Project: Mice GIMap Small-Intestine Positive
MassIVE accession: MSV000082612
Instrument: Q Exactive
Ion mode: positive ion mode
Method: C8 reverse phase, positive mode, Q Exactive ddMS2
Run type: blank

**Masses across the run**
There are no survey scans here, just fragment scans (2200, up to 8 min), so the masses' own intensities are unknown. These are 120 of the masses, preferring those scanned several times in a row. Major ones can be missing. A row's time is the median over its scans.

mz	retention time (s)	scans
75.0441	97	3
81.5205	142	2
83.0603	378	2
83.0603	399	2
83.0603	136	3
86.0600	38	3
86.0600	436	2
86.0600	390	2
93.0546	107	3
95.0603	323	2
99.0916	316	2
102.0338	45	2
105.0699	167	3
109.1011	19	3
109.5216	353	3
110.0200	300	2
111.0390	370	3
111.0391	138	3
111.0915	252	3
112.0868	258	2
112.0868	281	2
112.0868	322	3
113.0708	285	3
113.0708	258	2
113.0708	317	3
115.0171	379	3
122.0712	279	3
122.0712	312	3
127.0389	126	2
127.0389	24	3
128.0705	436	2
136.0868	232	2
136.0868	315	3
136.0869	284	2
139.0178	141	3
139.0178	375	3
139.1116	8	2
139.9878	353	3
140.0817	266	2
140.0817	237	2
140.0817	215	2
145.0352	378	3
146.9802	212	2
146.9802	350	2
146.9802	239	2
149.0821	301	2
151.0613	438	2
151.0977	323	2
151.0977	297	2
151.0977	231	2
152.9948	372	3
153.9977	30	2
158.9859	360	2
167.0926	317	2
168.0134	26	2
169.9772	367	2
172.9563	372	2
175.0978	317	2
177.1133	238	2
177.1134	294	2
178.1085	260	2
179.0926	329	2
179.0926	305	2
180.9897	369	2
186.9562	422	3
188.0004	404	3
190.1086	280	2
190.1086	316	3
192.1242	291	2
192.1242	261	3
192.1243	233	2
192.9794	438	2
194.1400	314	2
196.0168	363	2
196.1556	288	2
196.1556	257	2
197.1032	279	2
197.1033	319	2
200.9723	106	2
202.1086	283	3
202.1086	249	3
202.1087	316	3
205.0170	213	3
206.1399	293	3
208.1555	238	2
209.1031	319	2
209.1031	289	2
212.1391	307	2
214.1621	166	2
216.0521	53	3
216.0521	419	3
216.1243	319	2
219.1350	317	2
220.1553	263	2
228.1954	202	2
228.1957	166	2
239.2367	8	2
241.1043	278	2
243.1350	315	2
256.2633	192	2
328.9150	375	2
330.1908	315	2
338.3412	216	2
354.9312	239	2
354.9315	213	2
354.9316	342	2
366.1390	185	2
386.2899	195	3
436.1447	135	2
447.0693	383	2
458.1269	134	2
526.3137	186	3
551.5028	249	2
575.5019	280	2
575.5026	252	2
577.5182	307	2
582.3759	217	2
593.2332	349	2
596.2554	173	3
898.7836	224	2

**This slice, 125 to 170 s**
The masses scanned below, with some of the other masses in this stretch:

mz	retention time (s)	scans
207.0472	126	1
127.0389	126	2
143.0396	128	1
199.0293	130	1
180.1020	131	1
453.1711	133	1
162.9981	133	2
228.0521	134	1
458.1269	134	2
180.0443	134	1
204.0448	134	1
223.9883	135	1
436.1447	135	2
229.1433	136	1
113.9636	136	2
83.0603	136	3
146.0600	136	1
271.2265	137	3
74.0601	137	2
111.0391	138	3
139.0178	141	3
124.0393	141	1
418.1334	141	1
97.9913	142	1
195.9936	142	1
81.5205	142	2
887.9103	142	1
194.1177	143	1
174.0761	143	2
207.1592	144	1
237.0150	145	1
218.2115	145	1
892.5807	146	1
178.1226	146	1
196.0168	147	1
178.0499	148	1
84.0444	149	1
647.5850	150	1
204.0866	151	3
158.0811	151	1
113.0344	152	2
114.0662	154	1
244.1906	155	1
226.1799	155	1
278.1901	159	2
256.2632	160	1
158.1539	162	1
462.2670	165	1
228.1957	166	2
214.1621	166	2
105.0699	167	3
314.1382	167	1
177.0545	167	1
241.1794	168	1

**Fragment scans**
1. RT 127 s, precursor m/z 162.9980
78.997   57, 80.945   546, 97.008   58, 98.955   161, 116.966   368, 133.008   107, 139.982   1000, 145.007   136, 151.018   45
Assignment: Likely inorganic or metal-containing ion. This scan alone may not settle the call.

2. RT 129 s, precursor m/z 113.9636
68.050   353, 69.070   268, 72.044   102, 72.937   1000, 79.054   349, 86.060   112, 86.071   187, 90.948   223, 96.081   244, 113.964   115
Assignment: Probably not a sample metabolite as such: iron adduct ion, FeC2H4NO+.

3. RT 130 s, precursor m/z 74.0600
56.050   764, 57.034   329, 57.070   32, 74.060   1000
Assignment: [M+H]+ of C3H7NO; best candidate, uncertain: Aminoacetone, CC(=O)CN.
Ranked candidates for C3H7NO [M+H]+: Aminoacetone, CC(=O)CN 0.52 | other 0.48
Peak formulas, by exact mass: 74.060: C3H8NO+ (precursor) | 57.034: C3H5O+ (loss of NH3) | 56.050: C3H6N+ (loss of H2O)

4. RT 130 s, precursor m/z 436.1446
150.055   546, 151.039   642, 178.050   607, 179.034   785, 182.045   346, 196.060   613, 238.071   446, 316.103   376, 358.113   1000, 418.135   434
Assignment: Ion formula C17H26NO12+; adduct and structure open.
Peak formulas, by exact mass: 418.135: C17H24NO11+ (loss of H2O) | 358.113: C15H20NO9+ (loss of C2H6O3) | 316.103: C13H18NO8+ (loss of C4H8O4) | 238.071: C11H12NO5+ (loss of C6H14O7) | 196.060: C9H10NO4+ | 182.045: C8H8NO4+ | 179.034: C9H7O4+ | 178.050: C9H8NO3+ | 151.039: C8H7O3+ | 150.055: C8H8NO2+

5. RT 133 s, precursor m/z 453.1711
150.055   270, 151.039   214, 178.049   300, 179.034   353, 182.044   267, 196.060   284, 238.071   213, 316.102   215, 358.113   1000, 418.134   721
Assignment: Ion formula C17H29N2O12+; adduct and structure open. Another ion of the same compound would help confirm this.
Peak formulas, by exact mass: 418.134: C17H24NO11+ (loss of H2O + NH3) | 358.113: C15H20NO9+ | 316.102: C13H18NO8+ (loss of C4H11NO4) | 238.071: C11H12NO5+ | 196.060: C9H10NO4+ | 182.044: C8H8NO4+ | 179.034: C9H7O4+ | 178.049: C9H8NO3+ | 151.039: C8H7O3+ | 150.055: C8H8NO2+

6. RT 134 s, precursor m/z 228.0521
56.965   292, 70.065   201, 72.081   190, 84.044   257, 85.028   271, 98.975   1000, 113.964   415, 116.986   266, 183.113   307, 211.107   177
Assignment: Small ions: 85.028 C4H5O2+, 84.044 C4H6NO+, 72.081 C4H10N+, 70.065 C4H8N+.

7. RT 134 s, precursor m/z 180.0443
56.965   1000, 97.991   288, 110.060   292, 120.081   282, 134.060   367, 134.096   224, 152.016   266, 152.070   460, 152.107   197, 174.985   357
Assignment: Probably not a sample metabolite as such: calcium adduct ion, CaC6H10N3O+.

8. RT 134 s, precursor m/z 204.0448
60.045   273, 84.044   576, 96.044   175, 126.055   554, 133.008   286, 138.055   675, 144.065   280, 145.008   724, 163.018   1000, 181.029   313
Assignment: Ion formula C14H6NO+; adduct and structure open. May be an in-source fragment.

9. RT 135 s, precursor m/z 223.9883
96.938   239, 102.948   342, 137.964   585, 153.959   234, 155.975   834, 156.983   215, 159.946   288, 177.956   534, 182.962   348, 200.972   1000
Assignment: Likely inorganic or metal-containing ion.

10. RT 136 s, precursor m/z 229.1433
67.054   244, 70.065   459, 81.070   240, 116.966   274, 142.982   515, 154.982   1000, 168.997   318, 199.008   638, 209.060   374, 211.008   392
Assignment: Small ions: 81.070 C6H9+, 70.065 C4H8N+, 67.054 C5H7+.

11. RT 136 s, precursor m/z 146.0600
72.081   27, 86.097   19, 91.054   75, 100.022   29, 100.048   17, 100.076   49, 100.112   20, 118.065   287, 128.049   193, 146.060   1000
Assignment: Ion formula C9H8NO+; adduct and structure open.
Peak formulas, by exact mass: 146.060: C9H8NO+ (precursor) | 128.049: C9H6N+ (loss of H2O) | 118.065: C8H8N+ (loss of CO) | 91.054: C7H7+ (loss of C2HNO)

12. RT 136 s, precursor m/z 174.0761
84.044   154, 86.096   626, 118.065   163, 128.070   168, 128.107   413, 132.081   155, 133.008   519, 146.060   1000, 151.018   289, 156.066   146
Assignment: Best ion formula, uncertain: C7H12NO4+. Some main peaks are unassigned, so the spectrum may be mixed.

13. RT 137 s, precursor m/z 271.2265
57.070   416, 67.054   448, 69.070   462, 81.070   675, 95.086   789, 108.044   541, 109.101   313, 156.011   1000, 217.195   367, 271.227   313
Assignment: Ion formula C16H31O3+; adduct and structure open.
Peak formulas, by exact mass: 271.227: C16H31O3+ (precursor) | 217.195: C16H25+ (loss of 3 H2O) | 109.101: C8H13+ (loss of C8H18O3) | 95.086: C7H11+ (loss of C9H20O3) | 81.070: C6H9+ (loss of C10H22O3) | 69.070: C5H9+ | 67.054: C5H7+ | 57.070: C4H9+

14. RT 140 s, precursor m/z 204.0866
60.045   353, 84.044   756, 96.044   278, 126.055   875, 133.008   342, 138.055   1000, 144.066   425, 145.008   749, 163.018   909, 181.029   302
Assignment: [M+H-H2O]+ of C8H15NO6; best candidate, uncertain: N-acetylglucosamine, CC(=O)NC1C(O)OC(CO)C(O)C1O. Likely class: Organooxygen compounds.
Ranked candidates: N-acetylglucosamine, CC(=O)NC1C(O)OC(CO)C(O)C1O as [M+H-H2O]+ 0.56 | N-Acetyl-glucopyranosylamine, CC(=O)NC1OC(CO)C(O)C(O)C1O as [M+H-H2O]+ 0.10 | CC1=NC2C(O1)OC(CO)C(O)C2O as [M+H]+ 0.04 | other 0.30
Peak formulas, by exact mass: 144.066: C6H10NO3+ (loss of C2H4O2) | 138.055: C7H8NO2+ | 126.055: C6H8NO2+ (loss of C2H6O3) | 96.044: C5H6NO+ (loss of C3H8O4) | 84.044: C4H6NO+ (loss of C4H8O4) | 60.045: C2H6NO+ (loss of C6H8O4)

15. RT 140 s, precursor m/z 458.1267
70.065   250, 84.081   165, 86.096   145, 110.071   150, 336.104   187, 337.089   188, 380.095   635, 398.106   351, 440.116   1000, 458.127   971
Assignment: C17H25NNaO12+; most likely C17H25NO12 as [M+Na]+. No structure assigned.
Ranked candidates for C17H25NO12 [M+Na]+: CC(=O)NC1C(OC(C)=O)CC(O)(C(=O)O)OC1C(O)C(COC(C)=O)OC(C)=O 0.11 | CC(=O)NC1C(OC(C)=O)CC(O)(C(=O)O)OC1C(OC(C)=O)C(O)COC(C)=O 0.07 | CC(=O)NC1C(O)CC(O)(C(=O)O)OC1C(OC(C)=O)C(COC(C)=O)OC(C)=O 0.06 | other 0.76
Peak formulas, by exact mass: 458.127: C17H25NNaO12+ (precursor) | 440.116: C17H23NNaO11+ (loss of H2O) | 398.106: C15H21NNaO10+ (loss of C2H4O2) | 380.095: C15H19NNaO9+ (loss of C2H6O3) | 337.089: C14H18NaO8+ (loss of C3H7NO4) | 336.104: C14H19NNaO7+ (loss of C3H6O5) | 86.096: C5H12N+ | 84.081: C5H10N+ | 70.065: C4H8N+

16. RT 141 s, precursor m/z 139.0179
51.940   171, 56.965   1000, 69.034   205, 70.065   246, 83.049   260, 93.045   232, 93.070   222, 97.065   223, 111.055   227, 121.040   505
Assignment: Likely inorganic or metal-containing ion. This scan alone may not settle the call.

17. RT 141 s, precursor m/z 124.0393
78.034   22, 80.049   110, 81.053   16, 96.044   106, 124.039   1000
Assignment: [M+H]+ of C6H5NO2; best candidate, uncertain: nicotinic acid, O=C(O)c1cccnc1. Likely class: Pyridines and derivatives.
Ranked candidates for C6H5NO2 [M+H]+: nicotinic acid, O=C(O)c1cccnc1 0.65 | Isonicotinic acid, O=C(O)c1ccncc1 0.18 | other 0.17
Peak formulas, by exact mass: 124.039: C6H6NO2+ (precursor) | 96.044: C5H6NO+ (loss of CO) | 80.049: C5H6N+ (loss of CO2) | 78.034: C5H4N+ (loss of CH2O2)

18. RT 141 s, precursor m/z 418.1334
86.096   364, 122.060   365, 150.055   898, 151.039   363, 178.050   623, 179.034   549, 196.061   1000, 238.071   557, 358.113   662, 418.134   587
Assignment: Ion formula C17H24NO11+; adduct and structure open.
Ranked candidates for C17H25NO12 [M+H-H2O]+: CC(=O)NC1C(O)CC(O)(C(=O)O)OC1C(OC(C)=O)C(COC(C)=O)OC(C)=O 0.04 | CC(=O)NC1C(OC(C)=O)CC(O)(C(=O)O)OC1C(OC(C)=O)C(O)COC(C)=O 0.04 | CC(=O)NC1C(OC(C)=O)CC(O)(C(=O)O)OC1C(O)C(COC(C)=O)OC(C)=O 0.03 | other 0.89
Peak formulas, by exact mass: 418.134: C17H24NO11+ (precursor) | 358.113: C15H20NO9+ (loss of C2H4O2) | 238.071: C11H12NO5+ (loss of C6H12O6) | 196.061: C9H10NO4+ | 179.034: C9H7O4+ | 178.050: C9H8NO3+ | 151.039: C8H7O3+ | 150.055: C8H8NO2+ | 122.060: C7H8NO+ | 86.096: C5H12N+

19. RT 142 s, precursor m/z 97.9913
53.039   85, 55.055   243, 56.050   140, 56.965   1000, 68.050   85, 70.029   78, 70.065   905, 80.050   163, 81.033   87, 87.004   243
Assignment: Probably not a sample metabolite as such: magnesium adduct ion, MgC2H4NS+. This scan alone may not settle the call.

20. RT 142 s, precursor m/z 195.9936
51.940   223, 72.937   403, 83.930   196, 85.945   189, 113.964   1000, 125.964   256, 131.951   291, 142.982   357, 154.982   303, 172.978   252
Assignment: Likely inorganic or metal-containing ion.

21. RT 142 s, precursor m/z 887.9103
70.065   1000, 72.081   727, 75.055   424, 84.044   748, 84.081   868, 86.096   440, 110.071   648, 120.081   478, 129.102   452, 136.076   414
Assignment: Small ions: 136.076 C8H10NO+, 129.102 C6H13N2O+, 120.081 C8H10N+, 110.071 C5H8N3+, 86.096 C5H12N+, 84.081 C5H10N+, 84.044 C4H6NO+, 75.055 C2H7N2O+, 72.081 C4H10N+, 70.065 C4H8N+.

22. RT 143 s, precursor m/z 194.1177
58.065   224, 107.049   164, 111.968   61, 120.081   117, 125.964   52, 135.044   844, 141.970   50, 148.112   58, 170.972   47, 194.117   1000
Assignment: Tentatively (4-carboxyphenyl)methyl-trimethylazanium, C[N+](C)(C)Cc1ccc(C(=O)O)cc1 or a related isomer (C11H16NO2, [M]+).
Ranked candidates for C11H16NO2 [M]+: (4-carboxyphenyl)methyl-trimethylazanium, C[N+](C)(C)Cc1ccc(C(=O)O)cc1 0.39 | (3-carboxyphenyl)methyl-trimethylazanium, C[N+](C)(C)Cc1cccc(C(=O)O)c1 0.06 | other 0.55
Peak formulas, by exact mass: 194.117: C11H16NO2+ (precursor) | 148.112: C10H14N+ (loss of CH2O2) | 135.044: C8H7O2+ (loss of C3H9N) | 120.081: C8H10N+ (loss of C3H6O2) | 107.049: C7H7O+ (loss of C4H9NO) | 58.065: C3H8N+ (loss of C8H8O2)

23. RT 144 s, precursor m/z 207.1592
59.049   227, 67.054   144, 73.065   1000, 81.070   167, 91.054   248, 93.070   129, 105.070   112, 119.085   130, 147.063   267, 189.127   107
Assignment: C10H23O4+; most likely C10H22O4 as [M+H]+. No structure assigned. Likely class: Organooxygen compounds.
Peak formulas, by exact mass: 119.085: C9H11+ | 105.070: C8H9+ | 93.070: C7H9+ | 91.054: C7H7+ | 81.070: C6H9+ | 73.065: C4H9O+ (loss of C6H14O3) | 67.054: C5H7+ | 59.049: C3H7O+ (loss of C7H16O3)

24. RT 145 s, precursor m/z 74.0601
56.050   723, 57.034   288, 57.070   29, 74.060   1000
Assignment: [M+H]+ of C3H7NO; best candidate, uncertain: Aminoacetone, CC(=O)CN.
Ranked candidates for C3H7NO [M+H]+: Aminoacetone, CC(=O)CN 0.52 | other 0.48
Peak formulas, by exact mass: 74.060: C3H8NO+ (precursor) | 57.034: C3H5O+ (loss of NH3) | 56.050: C3H6N+ (loss of H2O)

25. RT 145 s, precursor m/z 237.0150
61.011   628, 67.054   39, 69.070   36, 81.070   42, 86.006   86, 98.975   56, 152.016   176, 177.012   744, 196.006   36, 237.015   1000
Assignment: [M+H]+ of C10H8N2OS2; best candidate, uncertain: 2-(4,5-dihydro-1,3-thiazol-2-yl)-1,3-benzothiazol-6-ol, Oc1ccc2nc(C3=NCCS3)sc2c1. Likely class: Benzothiazoles.
Ranked candidates for C10H8N2OS2 [M+H]+: 2-(4,5-dihydro-1,3-thiazol-2-yl)-1,3-benzothiazol-6-ol, Oc1ccc2nc(C3=NCCS3)sc2c1 0.51 | 2-(4,5-dihydro-1,3-thiazol-2-yl)-1,2-benzothiazol-3-one, O=c1c2ccccc2sn1C1=NCCS1 0.04 | 2-(4,5-dihydro-1,3-thiazol-2-yl)-1,3-benzothiazol-4-ol, Oc1cccc2sc(C3=NCCS3)nc12 0.04 | other 0.41
Peak formulas, by exact mass: 237.015: C10H9N2OS2+ (precursor) | 177.012: C8H5N2OS+ (loss of C2H4S) | 152.016: C7H6NOS+ (loss of C3H3NS) | 86.006: C3H4NS+ (loss of C7H5NOS) | 61.011: C2H5S+ (loss of C8H4N2OS)

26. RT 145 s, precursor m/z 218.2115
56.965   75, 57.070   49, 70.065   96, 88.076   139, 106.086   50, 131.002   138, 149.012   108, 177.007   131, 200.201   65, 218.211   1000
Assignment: Ion formula C12H28NO2+; adduct and structure open.

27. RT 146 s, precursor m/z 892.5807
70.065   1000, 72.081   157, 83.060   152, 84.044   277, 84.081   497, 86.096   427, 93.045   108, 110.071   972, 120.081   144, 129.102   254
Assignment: Small ions: 129.102 C6H13N2O+, 120.081 C8H10N+, 110.071 C5H8N3+, 93.045 C5H5N2+, 86.096 C5H12N+, 84.081 C5H10N+, 84.044 C4H6NO+, 83.060 C4H7N2+, 72.081 C4H10N+, 70.065 C4H8N+.

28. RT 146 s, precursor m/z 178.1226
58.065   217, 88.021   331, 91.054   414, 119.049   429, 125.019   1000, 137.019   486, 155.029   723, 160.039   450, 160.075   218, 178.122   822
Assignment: Ion formula C11H16NO+; adduct and structure open. This scan alone may not settle the call.

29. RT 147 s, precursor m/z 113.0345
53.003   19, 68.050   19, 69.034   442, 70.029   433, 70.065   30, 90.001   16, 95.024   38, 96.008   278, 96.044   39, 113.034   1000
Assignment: Ion formula C4H5N2O2+; adduct and structure open. Likely class: Diazines.
Peak formulas, by exact mass: 113.034: C4H5N2O2+ (precursor) | 96.008: C4H2NO2+ (loss of NH3) | 95.024: C4H3N2O+ (loss of H2O) | 70.029: C3H4NO+ (loss of HNCO) | 53.003: C3HO+ (loss of CH4N2O)

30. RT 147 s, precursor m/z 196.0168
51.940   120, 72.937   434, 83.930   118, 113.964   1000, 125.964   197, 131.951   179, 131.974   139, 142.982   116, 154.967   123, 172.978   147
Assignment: Likely inorganic or metal-containing ion.

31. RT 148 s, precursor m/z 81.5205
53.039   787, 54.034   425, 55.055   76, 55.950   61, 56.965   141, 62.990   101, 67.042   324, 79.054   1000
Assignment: Unassigned.

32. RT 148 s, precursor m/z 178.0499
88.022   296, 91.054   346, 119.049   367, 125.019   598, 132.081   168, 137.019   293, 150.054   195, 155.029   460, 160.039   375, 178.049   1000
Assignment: Best ion formula, uncertain: C9H8NO3+.

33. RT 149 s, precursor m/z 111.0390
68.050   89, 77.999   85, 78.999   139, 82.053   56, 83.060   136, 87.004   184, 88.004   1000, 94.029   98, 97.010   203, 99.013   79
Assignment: Not annotated.

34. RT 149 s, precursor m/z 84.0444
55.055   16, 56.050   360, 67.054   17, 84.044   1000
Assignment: C4H6NO+; most likely C4H5NO as [M+H]+. No structure assigned.
Peak formulas, by exact mass: 84.044: C4H6NO+ (precursor) | 56.050: C3H6N+ (loss of CO)

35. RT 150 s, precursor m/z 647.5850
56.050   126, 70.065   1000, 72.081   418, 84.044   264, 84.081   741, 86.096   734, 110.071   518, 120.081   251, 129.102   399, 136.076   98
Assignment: Small ions: 136.076 C8H10NO+, 129.102 C6H13N2O+, 120.081 C8H10N+, 110.071 C5H8N3+, 86.096 C5H12N+, 84.081 C5H10N+, 84.044 C4H6NO+, 72.081 C4H10N+, 70.065 C4H8N+, 56.050 C3H6N+.

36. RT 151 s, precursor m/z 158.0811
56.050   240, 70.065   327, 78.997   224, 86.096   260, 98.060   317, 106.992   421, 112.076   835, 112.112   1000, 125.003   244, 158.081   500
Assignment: Ion formula C7H12NO3+; adduct and structure open.
Peak formulas, by exact mass: 158.081: C7H12NO3+ (precursor) | 112.076: C6H10NO+ (loss of CH2O2) | 98.060: C5H8NO+ (loss of C2H4O2) | 86.096: C5H12N+ (loss of C2O3) | 70.065: C4H8N+ (loss of C3H4O3) | 56.050: C3H6N+ (loss of C4H6O3)

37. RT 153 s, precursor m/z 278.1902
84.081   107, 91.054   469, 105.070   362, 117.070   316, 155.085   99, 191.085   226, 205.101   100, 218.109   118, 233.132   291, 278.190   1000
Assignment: [M+H]+, C20H23N, c1cccc2c1C(=CCCN(C)C)c1ccccc1CC2, Amitriptyline [level 2] Isomers are not excluded. Class: Dibenzocycloheptenes.
Peak formulas, by exact mass: 278.190: C20H24N+ (precursor) | 233.132: C18H17+ (loss of C2H7N) | 218.109: C17H14+• | 205.101: C16H13+ (*C=C1c2ccccc2CCc2ccccc21) | 191.085: C15H11+ (loss of C5H13N) | 155.085: C12H11+ (loss of C8H13N) | 117.070: C9H9+ (loss of C11H15N) | 105.070: C8H9+ (loss of C12H15N) | 91.054: C7H7+ benzyl/tropylium | 84.081: C5H10N+ (loss of C15H14)

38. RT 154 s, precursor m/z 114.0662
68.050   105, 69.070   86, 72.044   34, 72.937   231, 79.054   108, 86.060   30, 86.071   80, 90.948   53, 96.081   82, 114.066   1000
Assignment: Ion formula C4H8N3O+; adduct and structure open.

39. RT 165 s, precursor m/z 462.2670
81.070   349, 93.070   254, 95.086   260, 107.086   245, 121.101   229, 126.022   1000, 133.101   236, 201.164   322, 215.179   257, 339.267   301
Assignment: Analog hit: (((7a,12b)-7,12-dihydroxy-24-oxocholan-24-yl)amino)ethanesulfonic acid | CC(CCC(=O)NCCS(=O)(=O)O)C1CCC2C3C(O)CC4CCCCC4(C)C3CC(O)C12C | [M+H-2H2O]+ | delta -2.0157 | -H2. (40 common, 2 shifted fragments) Ion formula C26H40NO4S+.
Peak formulas, by exact mass: 339.267: C24H35O+ (loss of C2H5NO3S) | 215.179: C16H23+ | 201.164: C15H21+ | 133.101: C10H13+ | 126.022: C2H8NO3S+ | 121.101: C9H13+ | 107.086: C8H11+ | 95.086: C7H11+ | 93.070: C7H9+ | 81.070: C6H9+

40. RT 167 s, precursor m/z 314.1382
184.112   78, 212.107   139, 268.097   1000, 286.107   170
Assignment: Coumarin 314, CCOC(=O)c1cc2cc3c4c(c2oc1=O)CCCN4CCC3; C18H19NO4, [M+H]+. No standard was run. Likely class: Coumarins and derivatives.
Ranked candidates for C18H19NO4 [M+H]+: Coumarin 314, CCOC(=O)c1cc2cc3c4c(c2oc1=O)CCCN4CCC3 0.90 | other 0.10
Peak formulas, by exact mass: 286.107: C16H16NO4+ (loss of C2H4) | 268.097: C16H14NO3+ (loss of C2H6O) | 212.107: C14H14NO+ (loss of C4H6O3) | 184.112: C13H14N+ (loss of C5H6O4)

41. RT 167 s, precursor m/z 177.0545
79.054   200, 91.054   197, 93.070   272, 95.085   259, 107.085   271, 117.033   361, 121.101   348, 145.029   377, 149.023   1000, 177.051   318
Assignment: Ion formula C10H9O3+; adduct and structure open.
Ranked candidates for C10H10O4 [M+H-H2O]+: Monoethyl phthalate, CCOC(=O)c1ccccc1C(=O)O 0.17 | other 0.83
Peak formulas, by exact mass: 149.023: C8H5O3+ (loss of C2H4) | 145.029: C9H5O2+ (loss of CH4O) | 117.033: C8H5O+ (loss of C2H4O2) | 93.070: C7H9+ (loss of C3O3) | 91.054: C7H7+ (loss of C3H2O3) | 79.054: C6H7+ (loss of C4H2O3)

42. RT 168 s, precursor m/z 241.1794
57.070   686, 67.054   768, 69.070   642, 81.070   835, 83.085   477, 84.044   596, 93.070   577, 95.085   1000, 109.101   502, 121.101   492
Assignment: Small ions: 121.101 C9H13+, 109.101 C8H13+, 95.085 C7H11+, 93.070 C7H9+, 83.085 C6H11+, 81.070 C6H9+, 69.070 C5H9+, 67.054 C5H7+, 57.070 C4H9+.

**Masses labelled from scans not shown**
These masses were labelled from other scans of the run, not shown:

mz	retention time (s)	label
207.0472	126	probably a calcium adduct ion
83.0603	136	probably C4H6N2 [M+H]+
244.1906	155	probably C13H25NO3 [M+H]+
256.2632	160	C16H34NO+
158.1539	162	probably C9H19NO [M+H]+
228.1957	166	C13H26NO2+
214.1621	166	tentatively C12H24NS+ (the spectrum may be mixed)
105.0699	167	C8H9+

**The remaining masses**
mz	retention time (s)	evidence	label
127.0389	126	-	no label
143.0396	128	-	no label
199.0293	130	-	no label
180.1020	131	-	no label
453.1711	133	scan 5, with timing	probably [M+NH4]+ of the molecule that gives 458.1269 (C17H25NO12)
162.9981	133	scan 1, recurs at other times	probably an inorganic or metal-containing ion (perhaps background, or a peak's tail)
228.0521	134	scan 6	no label
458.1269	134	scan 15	probably C17H25NO12 [M+Na]+
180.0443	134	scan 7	probably a calcium adduct ion
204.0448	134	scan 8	probably C14H6NO+
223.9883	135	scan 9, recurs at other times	probably an inorganic or metal-containing ion (perhaps background, or a peak's tail)
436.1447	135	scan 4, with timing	probably [M+H]+ of the molecule that gives 458.1269 (C17H25NO12)
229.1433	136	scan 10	no label
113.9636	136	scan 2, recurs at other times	probably an iron adduct ion (perhaps background, or a peak's tail)
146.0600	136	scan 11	C9H8NO+
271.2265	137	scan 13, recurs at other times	C16H31O3+ (perhaps background, or a peak's tail)
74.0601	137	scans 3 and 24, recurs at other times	tentatively Aminoacetone, C3H7NO [M+H]+ (perhaps background, or a peak's tail)
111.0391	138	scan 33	no label
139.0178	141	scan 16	probably an inorganic or metal-containing ion
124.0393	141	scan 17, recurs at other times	tentatively nicotinic acid, C6H5NO2 [M+H]+ (perhaps background, or a peak's tail)
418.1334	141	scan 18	C17H24NO11+
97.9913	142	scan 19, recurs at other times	probably a magnesium adduct ion (perhaps background, or a peak's tail)
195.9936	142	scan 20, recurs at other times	probably an inorganic or metal-containing ion (perhaps background, or a peak's tail)
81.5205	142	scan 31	no label
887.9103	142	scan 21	no label
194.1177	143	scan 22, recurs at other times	tentatively (4-carboxyphenyl)methyl-trimethylazanium or an isomer, C11H16NO2 [M]+, usually a lab contaminant (perhaps background, or a peak's tail)
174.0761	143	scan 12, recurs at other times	tentatively C7H12NO4+ (the spectrum may be mixed) (perhaps background, or a peak's tail)
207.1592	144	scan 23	probably C10H22O4 [M+H]+
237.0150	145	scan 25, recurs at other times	tentatively 2-(4,5-dihydro-1,3-thiazol-2-yl)-1,3-benzothiazol-6-ol, C10H8N2OS2 [M+H]+ (perhaps background, or a peak's tail)
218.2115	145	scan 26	probably C12H28NO2+
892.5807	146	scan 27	no label
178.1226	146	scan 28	probably C11H16NO+
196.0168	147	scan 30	probably an inorganic or metal-containing ion
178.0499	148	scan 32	tentatively C9H8NO3+
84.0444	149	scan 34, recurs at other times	probably C4H5NO [M+H]+ (perhaps background, or a peak's tail)
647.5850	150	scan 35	no label
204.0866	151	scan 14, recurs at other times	tentatively N-acetylglucosamine, C8H15NO6 [M+H-H2O]+ (perhaps background, or a peak's tail)
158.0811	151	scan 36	C7H12NO3+
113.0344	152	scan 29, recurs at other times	C4H5N2O2+ (perhaps background, or a peak's tail)
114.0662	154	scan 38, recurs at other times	probably C4H8N3O+ (perhaps background, or a peak's tail)
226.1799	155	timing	probably [M+H-H2O]+ of the molecule that gives 244.1906 (C13H25NO3)
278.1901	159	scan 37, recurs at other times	putatively Amitriptyline, C20H23N [M+H]+ (perhaps background, or a peak's tail)
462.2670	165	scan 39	C26H40NO4S+
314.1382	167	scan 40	Coumarin 314, C18H19NO4 [M+H]+, usually a lab contaminant
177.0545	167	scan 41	C10H9O3+
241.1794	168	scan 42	no label

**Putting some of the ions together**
- At 134 s, 3 masses probably come from one molecule, C17H25NO12: 458.1269 [M+Na]+, 436.1447 [M+H]+ and 453.1711 [M+NH4]+.
- At 155 s, 2 masses probably come from one molecule, C13H25NO3: 244.1906 [M+H]+ and 226.1799 [M+H-H2O]+.